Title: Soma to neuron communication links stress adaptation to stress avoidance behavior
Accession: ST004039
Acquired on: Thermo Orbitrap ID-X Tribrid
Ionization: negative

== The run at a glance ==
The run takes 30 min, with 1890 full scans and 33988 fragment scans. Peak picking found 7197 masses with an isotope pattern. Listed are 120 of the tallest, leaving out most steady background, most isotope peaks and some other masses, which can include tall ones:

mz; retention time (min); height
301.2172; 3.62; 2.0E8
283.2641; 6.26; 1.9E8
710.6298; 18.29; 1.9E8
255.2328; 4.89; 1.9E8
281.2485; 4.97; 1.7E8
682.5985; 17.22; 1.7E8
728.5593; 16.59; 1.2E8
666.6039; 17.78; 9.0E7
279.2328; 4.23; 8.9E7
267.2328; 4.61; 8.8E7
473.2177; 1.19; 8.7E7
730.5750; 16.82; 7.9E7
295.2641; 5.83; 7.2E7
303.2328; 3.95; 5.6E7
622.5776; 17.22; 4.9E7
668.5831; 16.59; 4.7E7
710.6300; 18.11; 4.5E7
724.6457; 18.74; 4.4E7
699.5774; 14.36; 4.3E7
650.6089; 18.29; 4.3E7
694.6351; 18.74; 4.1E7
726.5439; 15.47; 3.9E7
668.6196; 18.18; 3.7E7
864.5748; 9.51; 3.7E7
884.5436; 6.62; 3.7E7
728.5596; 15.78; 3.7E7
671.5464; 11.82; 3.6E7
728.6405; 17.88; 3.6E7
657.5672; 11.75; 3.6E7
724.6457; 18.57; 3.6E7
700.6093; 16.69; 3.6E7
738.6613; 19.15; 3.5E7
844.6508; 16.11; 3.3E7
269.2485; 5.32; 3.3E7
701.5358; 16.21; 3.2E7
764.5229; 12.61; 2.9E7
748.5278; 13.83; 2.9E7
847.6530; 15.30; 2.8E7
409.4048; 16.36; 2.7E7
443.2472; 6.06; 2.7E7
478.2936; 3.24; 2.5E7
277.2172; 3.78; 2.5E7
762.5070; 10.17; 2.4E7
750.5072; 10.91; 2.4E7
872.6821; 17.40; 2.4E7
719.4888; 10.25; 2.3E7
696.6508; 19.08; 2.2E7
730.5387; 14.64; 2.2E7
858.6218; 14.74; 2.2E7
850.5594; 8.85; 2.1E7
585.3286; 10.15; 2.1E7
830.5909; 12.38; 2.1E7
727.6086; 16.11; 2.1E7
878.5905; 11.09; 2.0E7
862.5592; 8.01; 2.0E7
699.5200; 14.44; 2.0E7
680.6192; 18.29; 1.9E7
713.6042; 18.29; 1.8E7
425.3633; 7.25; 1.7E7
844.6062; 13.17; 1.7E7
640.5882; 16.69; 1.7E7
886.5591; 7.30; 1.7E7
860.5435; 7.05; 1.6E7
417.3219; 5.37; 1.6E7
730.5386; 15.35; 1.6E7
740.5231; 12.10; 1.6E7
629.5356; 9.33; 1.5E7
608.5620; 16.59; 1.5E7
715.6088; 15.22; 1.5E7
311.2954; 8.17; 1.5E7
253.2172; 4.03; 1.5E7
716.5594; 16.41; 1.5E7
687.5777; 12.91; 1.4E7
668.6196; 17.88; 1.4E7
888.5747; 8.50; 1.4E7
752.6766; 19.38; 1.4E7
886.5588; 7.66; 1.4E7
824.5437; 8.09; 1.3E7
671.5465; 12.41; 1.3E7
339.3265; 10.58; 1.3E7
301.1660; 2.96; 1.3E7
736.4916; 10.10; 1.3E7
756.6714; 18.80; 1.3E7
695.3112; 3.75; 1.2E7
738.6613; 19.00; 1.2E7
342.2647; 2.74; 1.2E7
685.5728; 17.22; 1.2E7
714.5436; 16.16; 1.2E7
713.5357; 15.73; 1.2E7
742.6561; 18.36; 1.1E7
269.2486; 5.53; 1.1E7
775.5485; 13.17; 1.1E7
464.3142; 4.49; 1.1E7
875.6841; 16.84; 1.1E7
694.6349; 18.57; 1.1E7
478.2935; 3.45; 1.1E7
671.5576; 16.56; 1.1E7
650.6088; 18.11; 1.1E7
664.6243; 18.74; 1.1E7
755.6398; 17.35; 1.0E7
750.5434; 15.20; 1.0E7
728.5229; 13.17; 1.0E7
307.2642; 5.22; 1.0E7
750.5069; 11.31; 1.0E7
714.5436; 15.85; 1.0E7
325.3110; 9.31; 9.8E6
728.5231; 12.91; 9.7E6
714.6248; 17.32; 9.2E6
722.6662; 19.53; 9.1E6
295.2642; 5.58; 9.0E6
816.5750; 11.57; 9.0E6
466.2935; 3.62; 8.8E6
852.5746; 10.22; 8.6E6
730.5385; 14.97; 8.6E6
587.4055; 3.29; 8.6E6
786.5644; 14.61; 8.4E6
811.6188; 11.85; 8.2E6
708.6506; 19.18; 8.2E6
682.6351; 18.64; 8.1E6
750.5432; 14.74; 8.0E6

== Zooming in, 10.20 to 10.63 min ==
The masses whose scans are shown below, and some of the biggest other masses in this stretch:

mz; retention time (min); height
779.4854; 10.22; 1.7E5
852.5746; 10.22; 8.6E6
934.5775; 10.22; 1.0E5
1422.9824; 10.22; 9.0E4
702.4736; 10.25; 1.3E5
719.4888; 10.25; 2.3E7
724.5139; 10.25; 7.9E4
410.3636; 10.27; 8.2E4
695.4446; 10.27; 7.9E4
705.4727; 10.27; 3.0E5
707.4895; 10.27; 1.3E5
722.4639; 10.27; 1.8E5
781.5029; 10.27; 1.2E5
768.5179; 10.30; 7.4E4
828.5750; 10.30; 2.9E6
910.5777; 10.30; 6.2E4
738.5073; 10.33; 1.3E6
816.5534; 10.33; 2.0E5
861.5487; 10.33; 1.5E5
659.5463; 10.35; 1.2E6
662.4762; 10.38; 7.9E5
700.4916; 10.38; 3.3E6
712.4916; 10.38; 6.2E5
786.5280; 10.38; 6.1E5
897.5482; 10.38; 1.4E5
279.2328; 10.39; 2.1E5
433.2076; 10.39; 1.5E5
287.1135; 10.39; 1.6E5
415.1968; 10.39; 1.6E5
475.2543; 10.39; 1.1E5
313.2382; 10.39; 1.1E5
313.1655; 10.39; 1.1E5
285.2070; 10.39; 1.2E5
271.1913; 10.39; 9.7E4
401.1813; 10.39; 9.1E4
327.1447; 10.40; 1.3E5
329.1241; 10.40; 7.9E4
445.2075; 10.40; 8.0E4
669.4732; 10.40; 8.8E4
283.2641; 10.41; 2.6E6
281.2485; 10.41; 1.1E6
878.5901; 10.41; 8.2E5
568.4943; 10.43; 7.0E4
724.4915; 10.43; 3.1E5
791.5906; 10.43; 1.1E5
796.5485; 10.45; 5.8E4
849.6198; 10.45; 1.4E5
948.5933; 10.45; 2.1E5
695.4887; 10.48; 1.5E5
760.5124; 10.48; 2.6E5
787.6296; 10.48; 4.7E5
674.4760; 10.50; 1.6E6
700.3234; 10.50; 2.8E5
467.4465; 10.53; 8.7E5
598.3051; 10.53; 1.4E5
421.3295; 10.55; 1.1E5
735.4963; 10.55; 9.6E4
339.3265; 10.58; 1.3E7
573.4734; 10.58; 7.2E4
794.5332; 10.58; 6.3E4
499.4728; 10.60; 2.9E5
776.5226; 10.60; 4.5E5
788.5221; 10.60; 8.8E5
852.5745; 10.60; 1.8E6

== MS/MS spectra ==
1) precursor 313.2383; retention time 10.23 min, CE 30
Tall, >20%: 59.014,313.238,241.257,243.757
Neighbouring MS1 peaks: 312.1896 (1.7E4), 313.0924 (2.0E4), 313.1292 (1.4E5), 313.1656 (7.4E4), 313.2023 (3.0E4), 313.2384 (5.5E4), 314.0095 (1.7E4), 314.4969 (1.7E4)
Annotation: Ion formula C18H33O4-; adduct and structure open.
Peak formulas, by exact mass:
m/z 59.014 C2H3O2-
m/z 313.238 C18H33O4- precursor

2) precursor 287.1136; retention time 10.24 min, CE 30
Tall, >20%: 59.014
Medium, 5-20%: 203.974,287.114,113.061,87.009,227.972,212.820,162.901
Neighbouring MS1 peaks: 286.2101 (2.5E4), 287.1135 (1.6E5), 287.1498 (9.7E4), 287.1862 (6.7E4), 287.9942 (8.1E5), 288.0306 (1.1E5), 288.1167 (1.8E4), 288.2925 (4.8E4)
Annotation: Tentative composition C13H19O7-. The spectrum may be mixed.
Peak formulas, by exact mass:
m/z 59.014 C2H3O2-
m/z 87.009 C3H3O3-
m/z 113.061 C6H9O2-
m/z 287.114 C13H19O7- precursor

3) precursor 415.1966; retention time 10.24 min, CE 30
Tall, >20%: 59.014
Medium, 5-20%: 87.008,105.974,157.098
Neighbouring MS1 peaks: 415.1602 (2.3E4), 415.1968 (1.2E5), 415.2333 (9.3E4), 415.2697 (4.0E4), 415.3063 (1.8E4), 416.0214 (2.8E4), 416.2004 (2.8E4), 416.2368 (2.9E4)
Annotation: Tentative composition C20H31O9-. The spectrum may be mixed.
Peak formulas, by exact mass:
m/z 59.014 C2H3O2-
m/z 87.008 C3H3O3-

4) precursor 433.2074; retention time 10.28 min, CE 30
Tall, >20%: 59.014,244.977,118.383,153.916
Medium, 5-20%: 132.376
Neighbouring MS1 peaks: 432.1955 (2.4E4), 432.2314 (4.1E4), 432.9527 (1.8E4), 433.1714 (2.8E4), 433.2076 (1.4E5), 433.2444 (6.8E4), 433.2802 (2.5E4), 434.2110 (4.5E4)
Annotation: Tentative composition C20H33O10-. The spectrum may be mixed.
Peak formulas, by exact mass:
m/z 59.014 C2H3O2-

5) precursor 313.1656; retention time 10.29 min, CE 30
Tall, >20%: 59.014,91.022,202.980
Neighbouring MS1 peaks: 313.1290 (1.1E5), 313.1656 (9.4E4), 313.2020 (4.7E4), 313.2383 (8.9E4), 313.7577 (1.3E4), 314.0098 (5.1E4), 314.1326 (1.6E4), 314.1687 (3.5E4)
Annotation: Tentative composition C16H25O6-. This scan alone may not settle the call. The spectrum may be mixed.
Peak formulas, by exact mass:
m/z 59.014 C2H3O2-

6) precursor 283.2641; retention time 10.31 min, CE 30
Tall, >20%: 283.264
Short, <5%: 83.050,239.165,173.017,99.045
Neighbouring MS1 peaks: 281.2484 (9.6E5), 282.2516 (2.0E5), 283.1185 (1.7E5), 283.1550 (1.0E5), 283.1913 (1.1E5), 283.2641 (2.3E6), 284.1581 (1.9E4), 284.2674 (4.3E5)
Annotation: Ion formula C18H35O2-; adduct and structure open. Possibly formed in the source.
Peak formulas, by exact mass:
m/z 83.050 C5H7O-
m/z 99.045 C5H7O2-
m/z 283.264 C18H35O2- precursor

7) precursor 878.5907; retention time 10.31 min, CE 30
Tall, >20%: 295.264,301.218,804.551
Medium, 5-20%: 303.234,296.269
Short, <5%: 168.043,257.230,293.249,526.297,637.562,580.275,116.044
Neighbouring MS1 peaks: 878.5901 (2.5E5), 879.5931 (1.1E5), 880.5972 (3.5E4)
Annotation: Lipid: PC 19:1_20:5 (C47H82NO8P, [M+CH3COO]-). Chain lengths come from the fragments; sn-positions and double-bond positions are open.
Peak formulas, by exact mass:
m/z 168.043 C4H11NO4P-
m/z 293.249 C19H33O2-
m/z 295.264 C19H35O2-
m/z 301.218 C20H29O2-

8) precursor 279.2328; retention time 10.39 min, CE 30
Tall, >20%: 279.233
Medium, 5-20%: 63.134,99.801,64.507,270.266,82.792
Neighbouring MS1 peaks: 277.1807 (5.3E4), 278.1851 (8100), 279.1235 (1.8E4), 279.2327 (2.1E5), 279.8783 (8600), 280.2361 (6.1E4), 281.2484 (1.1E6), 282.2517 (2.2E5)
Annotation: Ion formula C18H31O2-; adduct and structure open. Possibly formed in the source.

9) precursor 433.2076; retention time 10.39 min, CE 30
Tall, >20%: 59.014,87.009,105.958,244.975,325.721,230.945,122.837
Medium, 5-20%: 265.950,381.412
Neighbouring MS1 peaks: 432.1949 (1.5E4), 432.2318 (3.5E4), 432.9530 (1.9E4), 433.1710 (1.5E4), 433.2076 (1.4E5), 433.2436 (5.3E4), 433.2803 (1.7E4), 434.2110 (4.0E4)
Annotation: Ion formula C20H33O10-; adduct and structure open. This scan alone may not settle the call. Much of the strong signal is not assigned to this ion.

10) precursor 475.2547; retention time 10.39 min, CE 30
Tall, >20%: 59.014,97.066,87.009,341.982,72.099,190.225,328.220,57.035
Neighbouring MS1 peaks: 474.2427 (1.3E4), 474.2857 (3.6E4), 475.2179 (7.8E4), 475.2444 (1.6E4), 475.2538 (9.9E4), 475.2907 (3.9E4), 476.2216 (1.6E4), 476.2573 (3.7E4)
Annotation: Ion formula C23H39O10-; adduct and structure open.
Peak formulas, by exact mass:
m/z 57.035 C3H5O-
m/z 59.014 C2H3O2-
m/z 87.009 C3H3O3-
m/z 97.066 C6H9O-

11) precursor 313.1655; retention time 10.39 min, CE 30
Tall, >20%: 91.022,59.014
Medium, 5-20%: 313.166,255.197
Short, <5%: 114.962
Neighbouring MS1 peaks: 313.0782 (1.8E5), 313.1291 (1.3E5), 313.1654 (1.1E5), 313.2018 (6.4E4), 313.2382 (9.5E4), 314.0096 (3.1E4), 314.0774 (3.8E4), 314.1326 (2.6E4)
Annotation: Tentative composition C16H25O6-. This scan alone may not settle the call. Much of the strong signal is not assigned to this ion. The spectrum may be mixed.

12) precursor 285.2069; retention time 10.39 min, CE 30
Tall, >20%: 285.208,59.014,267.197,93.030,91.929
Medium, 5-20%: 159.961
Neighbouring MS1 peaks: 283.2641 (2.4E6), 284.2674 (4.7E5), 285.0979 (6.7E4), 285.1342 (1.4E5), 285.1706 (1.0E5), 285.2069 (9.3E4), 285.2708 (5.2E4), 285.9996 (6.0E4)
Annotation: C16H29O4-; most likely C16H30O4 as [M-H]-. No structure assigned. The spectrum may be mixed.
Peak formulas, by exact mass:
m/z 59.014 C2H3O2-
m/z 267.197 C16H27O3-
m/z 285.208 C16H29O4- precursor

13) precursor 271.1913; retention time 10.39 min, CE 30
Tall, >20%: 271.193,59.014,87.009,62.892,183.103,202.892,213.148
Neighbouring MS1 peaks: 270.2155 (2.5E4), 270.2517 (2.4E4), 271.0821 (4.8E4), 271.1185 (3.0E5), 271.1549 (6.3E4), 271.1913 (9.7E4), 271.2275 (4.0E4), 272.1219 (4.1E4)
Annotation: Ion formula C15H27O4-; adduct and structure open.
Peak formulas, by exact mass:
m/z 59.014 C2H3O2-
m/z 87.009 C3H3O3-
m/z 183.103 C10H15O3-
m/z 271.193 C15H27O4- precursor

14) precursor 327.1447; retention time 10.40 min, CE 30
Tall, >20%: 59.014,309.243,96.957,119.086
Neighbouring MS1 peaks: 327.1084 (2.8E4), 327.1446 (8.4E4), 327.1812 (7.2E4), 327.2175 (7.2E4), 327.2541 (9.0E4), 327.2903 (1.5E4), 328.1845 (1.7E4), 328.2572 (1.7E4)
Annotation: Tentative composition C16H23O7-. The spectrum may be mixed.
Peak formulas, by exact mass:
m/z 59.014 C2H3O2-
m/z 119.086 C9H11-

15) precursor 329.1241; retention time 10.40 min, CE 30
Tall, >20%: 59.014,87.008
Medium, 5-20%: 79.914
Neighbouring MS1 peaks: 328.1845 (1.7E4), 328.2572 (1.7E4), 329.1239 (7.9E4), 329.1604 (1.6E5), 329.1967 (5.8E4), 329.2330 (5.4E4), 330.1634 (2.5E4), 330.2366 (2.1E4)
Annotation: Tentative composition C15H21O8-. This scan alone may not settle the call. The spectrum may be mixed.
Peak formulas, by exact mass:
m/z 59.014 C2H3O2-
m/z 87.008 C3H3O3-

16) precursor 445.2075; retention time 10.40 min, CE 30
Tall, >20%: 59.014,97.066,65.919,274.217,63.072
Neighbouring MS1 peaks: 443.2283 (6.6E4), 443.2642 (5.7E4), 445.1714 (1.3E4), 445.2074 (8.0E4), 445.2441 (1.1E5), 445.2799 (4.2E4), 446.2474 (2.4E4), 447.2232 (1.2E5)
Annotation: Tentative composition C21H33O10-. The spectrum may be mixed.
Peak formulas, by exact mass:
m/z 59.014 C2H3O2-
m/z 97.066 C6H9O-

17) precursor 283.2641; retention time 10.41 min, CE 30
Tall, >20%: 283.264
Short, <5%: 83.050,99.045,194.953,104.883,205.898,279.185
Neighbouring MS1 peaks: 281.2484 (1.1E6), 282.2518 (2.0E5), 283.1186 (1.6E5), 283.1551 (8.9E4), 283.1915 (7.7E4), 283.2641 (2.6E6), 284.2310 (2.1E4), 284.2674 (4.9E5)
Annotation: Tentative composition C18H35O2-. Possibly formed in the source.

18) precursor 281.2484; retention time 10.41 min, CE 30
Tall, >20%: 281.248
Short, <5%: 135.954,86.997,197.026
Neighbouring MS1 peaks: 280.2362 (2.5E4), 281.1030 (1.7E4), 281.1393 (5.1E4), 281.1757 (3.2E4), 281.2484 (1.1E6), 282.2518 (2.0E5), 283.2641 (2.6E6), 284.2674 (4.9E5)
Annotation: Tentative composition C18H33O2-. Possibly formed in the source.

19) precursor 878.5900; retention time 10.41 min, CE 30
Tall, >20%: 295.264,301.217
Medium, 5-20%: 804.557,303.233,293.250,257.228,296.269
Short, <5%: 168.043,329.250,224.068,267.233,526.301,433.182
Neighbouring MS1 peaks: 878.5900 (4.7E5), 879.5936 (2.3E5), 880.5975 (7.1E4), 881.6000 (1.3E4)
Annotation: [M+CH3COO]- of PC 19:1_20:5, C47H82NO8P (rule-based lipid annotation).
Peak formulas, by exact mass:
m/z 168.043 C4H11NO4P-
m/z 257.228 C19H29-
m/z 295.264 C19H35O2-
m/z 301.217 C20H29O2-
m/z 303.233 C20H31O2-
m/z 804.557 C46H79NO8P-

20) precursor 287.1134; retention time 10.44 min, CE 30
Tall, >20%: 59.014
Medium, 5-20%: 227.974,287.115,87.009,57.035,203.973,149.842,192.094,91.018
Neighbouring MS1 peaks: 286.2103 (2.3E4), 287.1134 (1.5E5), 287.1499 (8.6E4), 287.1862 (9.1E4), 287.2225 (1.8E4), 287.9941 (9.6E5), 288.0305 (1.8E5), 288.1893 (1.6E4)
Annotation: Tentative composition C13H19O7-. The spectrum may be mixed.
Peak formulas, by exact mass:
m/z 57.035 C3H5O-
m/z 59.014 C2H3O2-
m/z 87.009 C3H3O3-
m/z 287.115 C13H19O7- precursor

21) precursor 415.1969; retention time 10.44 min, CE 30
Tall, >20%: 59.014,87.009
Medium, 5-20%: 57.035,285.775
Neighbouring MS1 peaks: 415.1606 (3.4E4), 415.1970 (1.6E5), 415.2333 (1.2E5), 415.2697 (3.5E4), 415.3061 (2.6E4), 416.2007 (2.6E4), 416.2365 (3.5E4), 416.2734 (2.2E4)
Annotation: Ion formula C20H31O9-; adduct and structure open.
Peak formulas, by exact mass:
m/z 57.035 C3H5O-
m/z 59.014 C2H3O2-
m/z 87.009 C3H3O3-

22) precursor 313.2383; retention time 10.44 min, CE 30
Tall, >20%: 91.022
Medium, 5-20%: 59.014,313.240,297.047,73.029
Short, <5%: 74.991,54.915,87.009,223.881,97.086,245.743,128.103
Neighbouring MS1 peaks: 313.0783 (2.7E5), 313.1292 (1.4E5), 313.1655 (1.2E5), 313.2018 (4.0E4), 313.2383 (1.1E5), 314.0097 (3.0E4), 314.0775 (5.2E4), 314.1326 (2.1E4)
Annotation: Ion formula C18H33O4-; adduct and structure open. This scan alone may not settle the call. Much of the strong signal is not assigned to this ion. The spectrum may be mixed.

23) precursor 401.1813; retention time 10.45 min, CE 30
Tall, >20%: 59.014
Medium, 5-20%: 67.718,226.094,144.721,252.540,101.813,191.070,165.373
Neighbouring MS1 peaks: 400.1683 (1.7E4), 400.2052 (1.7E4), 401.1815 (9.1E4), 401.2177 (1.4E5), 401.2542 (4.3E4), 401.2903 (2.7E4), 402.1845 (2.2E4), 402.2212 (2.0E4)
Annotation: Tentative composition C19H29O9-. This scan alone may not settle the call. The spectrum may be mixed.

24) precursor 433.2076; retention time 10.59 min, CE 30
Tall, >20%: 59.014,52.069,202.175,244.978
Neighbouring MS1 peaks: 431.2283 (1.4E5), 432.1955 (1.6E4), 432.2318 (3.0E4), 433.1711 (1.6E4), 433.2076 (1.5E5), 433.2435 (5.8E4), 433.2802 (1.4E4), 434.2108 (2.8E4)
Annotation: Tentative composition C20H33O10-.
Peak formulas, by exact mass:
m/z 59.014 C2H3O2-

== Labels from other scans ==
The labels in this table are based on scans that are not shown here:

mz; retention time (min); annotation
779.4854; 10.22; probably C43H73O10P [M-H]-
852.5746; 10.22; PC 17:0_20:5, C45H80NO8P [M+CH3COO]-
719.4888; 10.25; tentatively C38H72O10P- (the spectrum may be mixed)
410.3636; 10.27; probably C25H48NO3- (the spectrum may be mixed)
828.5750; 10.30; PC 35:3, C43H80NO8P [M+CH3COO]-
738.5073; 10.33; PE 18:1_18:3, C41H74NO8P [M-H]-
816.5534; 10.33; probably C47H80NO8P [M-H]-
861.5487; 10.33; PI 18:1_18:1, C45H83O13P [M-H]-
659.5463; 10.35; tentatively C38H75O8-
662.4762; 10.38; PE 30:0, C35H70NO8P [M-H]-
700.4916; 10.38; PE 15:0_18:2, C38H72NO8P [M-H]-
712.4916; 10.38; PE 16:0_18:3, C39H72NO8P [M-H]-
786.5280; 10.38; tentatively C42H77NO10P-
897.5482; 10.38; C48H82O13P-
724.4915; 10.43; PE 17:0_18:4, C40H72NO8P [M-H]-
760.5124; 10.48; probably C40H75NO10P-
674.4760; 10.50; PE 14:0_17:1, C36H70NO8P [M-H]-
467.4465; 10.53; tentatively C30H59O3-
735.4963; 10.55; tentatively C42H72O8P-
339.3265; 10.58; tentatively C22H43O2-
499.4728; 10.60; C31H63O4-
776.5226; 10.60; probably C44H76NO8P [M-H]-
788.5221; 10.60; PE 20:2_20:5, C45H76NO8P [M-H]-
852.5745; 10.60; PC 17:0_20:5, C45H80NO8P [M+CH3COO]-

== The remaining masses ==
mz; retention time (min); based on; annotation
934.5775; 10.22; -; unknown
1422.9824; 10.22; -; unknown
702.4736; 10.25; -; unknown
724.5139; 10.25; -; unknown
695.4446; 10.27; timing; probably [M+Cl]- of the molecule that gives 719.4888 (tentatively C36H69O8P)
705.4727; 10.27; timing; probably [M+HCOO]- of the molecule that gives 719.4888 (tentatively C36H69O8P)
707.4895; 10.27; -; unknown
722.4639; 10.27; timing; probably [M+NO3]- of the molecule that gives 719.4888 (tentatively C36H69O8P)
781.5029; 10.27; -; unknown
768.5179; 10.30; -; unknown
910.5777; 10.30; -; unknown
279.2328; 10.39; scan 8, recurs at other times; probably C18H31O2- (perhaps background, or a peak's tail)
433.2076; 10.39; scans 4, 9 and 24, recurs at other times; tentatively C20H33O10- (the spectrum may be mixed) (perhaps background, or a peak's tail)
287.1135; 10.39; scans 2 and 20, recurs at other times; tentatively C13H19O7- (the spectrum may be mixed) (perhaps background, or a peak's tail)
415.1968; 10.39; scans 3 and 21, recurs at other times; tentatively C20H31O9- (the spectrum may be mixed) (perhaps background, or a peak's tail)
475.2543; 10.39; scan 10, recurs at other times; C23H39O10- (perhaps background, or a peak's tail)
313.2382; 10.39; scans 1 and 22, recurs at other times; C18H33O4- (perhaps background, or a peak's tail)
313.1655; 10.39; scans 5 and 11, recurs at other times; tentatively C16H25O6- (the spectrum may be mixed) (perhaps background, or a peak's tail)
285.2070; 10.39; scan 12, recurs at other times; probably C16H30O4 [M-H]- (the spectrum may be mixed) (perhaps background, or a peak's tail)
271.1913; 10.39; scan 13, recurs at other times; C15H27O4- (perhaps background, or a peak's tail)
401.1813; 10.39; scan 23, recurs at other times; tentatively C19H29O9- (the spectrum may be mixed) (perhaps background, or a peak's tail)
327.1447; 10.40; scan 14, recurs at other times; tentatively C16H23O7- (the spectrum may be mixed) (perhaps background, or a peak's tail)
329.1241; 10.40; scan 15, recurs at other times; tentatively C15H21O8- (the spectrum may be mixed) (perhaps background, or a peak's tail)
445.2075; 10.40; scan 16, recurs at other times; tentatively C21H33O10- (the spectrum may be mixed) (perhaps background, or a peak's tail)
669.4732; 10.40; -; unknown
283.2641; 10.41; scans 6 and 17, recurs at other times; C18H35O2- (perhaps background, or a peak's tail)
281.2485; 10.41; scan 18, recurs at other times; tentatively C18H33O2- (perhaps background, or a peak's tail)
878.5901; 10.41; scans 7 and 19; PC 19:1_20:5, C47H82NO8P [M+CH3COO]-
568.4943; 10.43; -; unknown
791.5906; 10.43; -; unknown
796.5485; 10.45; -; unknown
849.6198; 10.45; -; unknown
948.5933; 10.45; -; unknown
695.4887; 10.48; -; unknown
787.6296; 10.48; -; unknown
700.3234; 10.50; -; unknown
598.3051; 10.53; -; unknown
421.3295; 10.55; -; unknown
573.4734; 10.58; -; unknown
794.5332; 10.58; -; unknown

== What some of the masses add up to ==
- At 10.25 min, 4 masses probably come from one molecule, C36H69O8P: 719.4888 [M+CH3COO]-, 705.4727 [M+HCOO]-, 695.4446 [M+Cl]- and 722.4639 [M+NO3]-.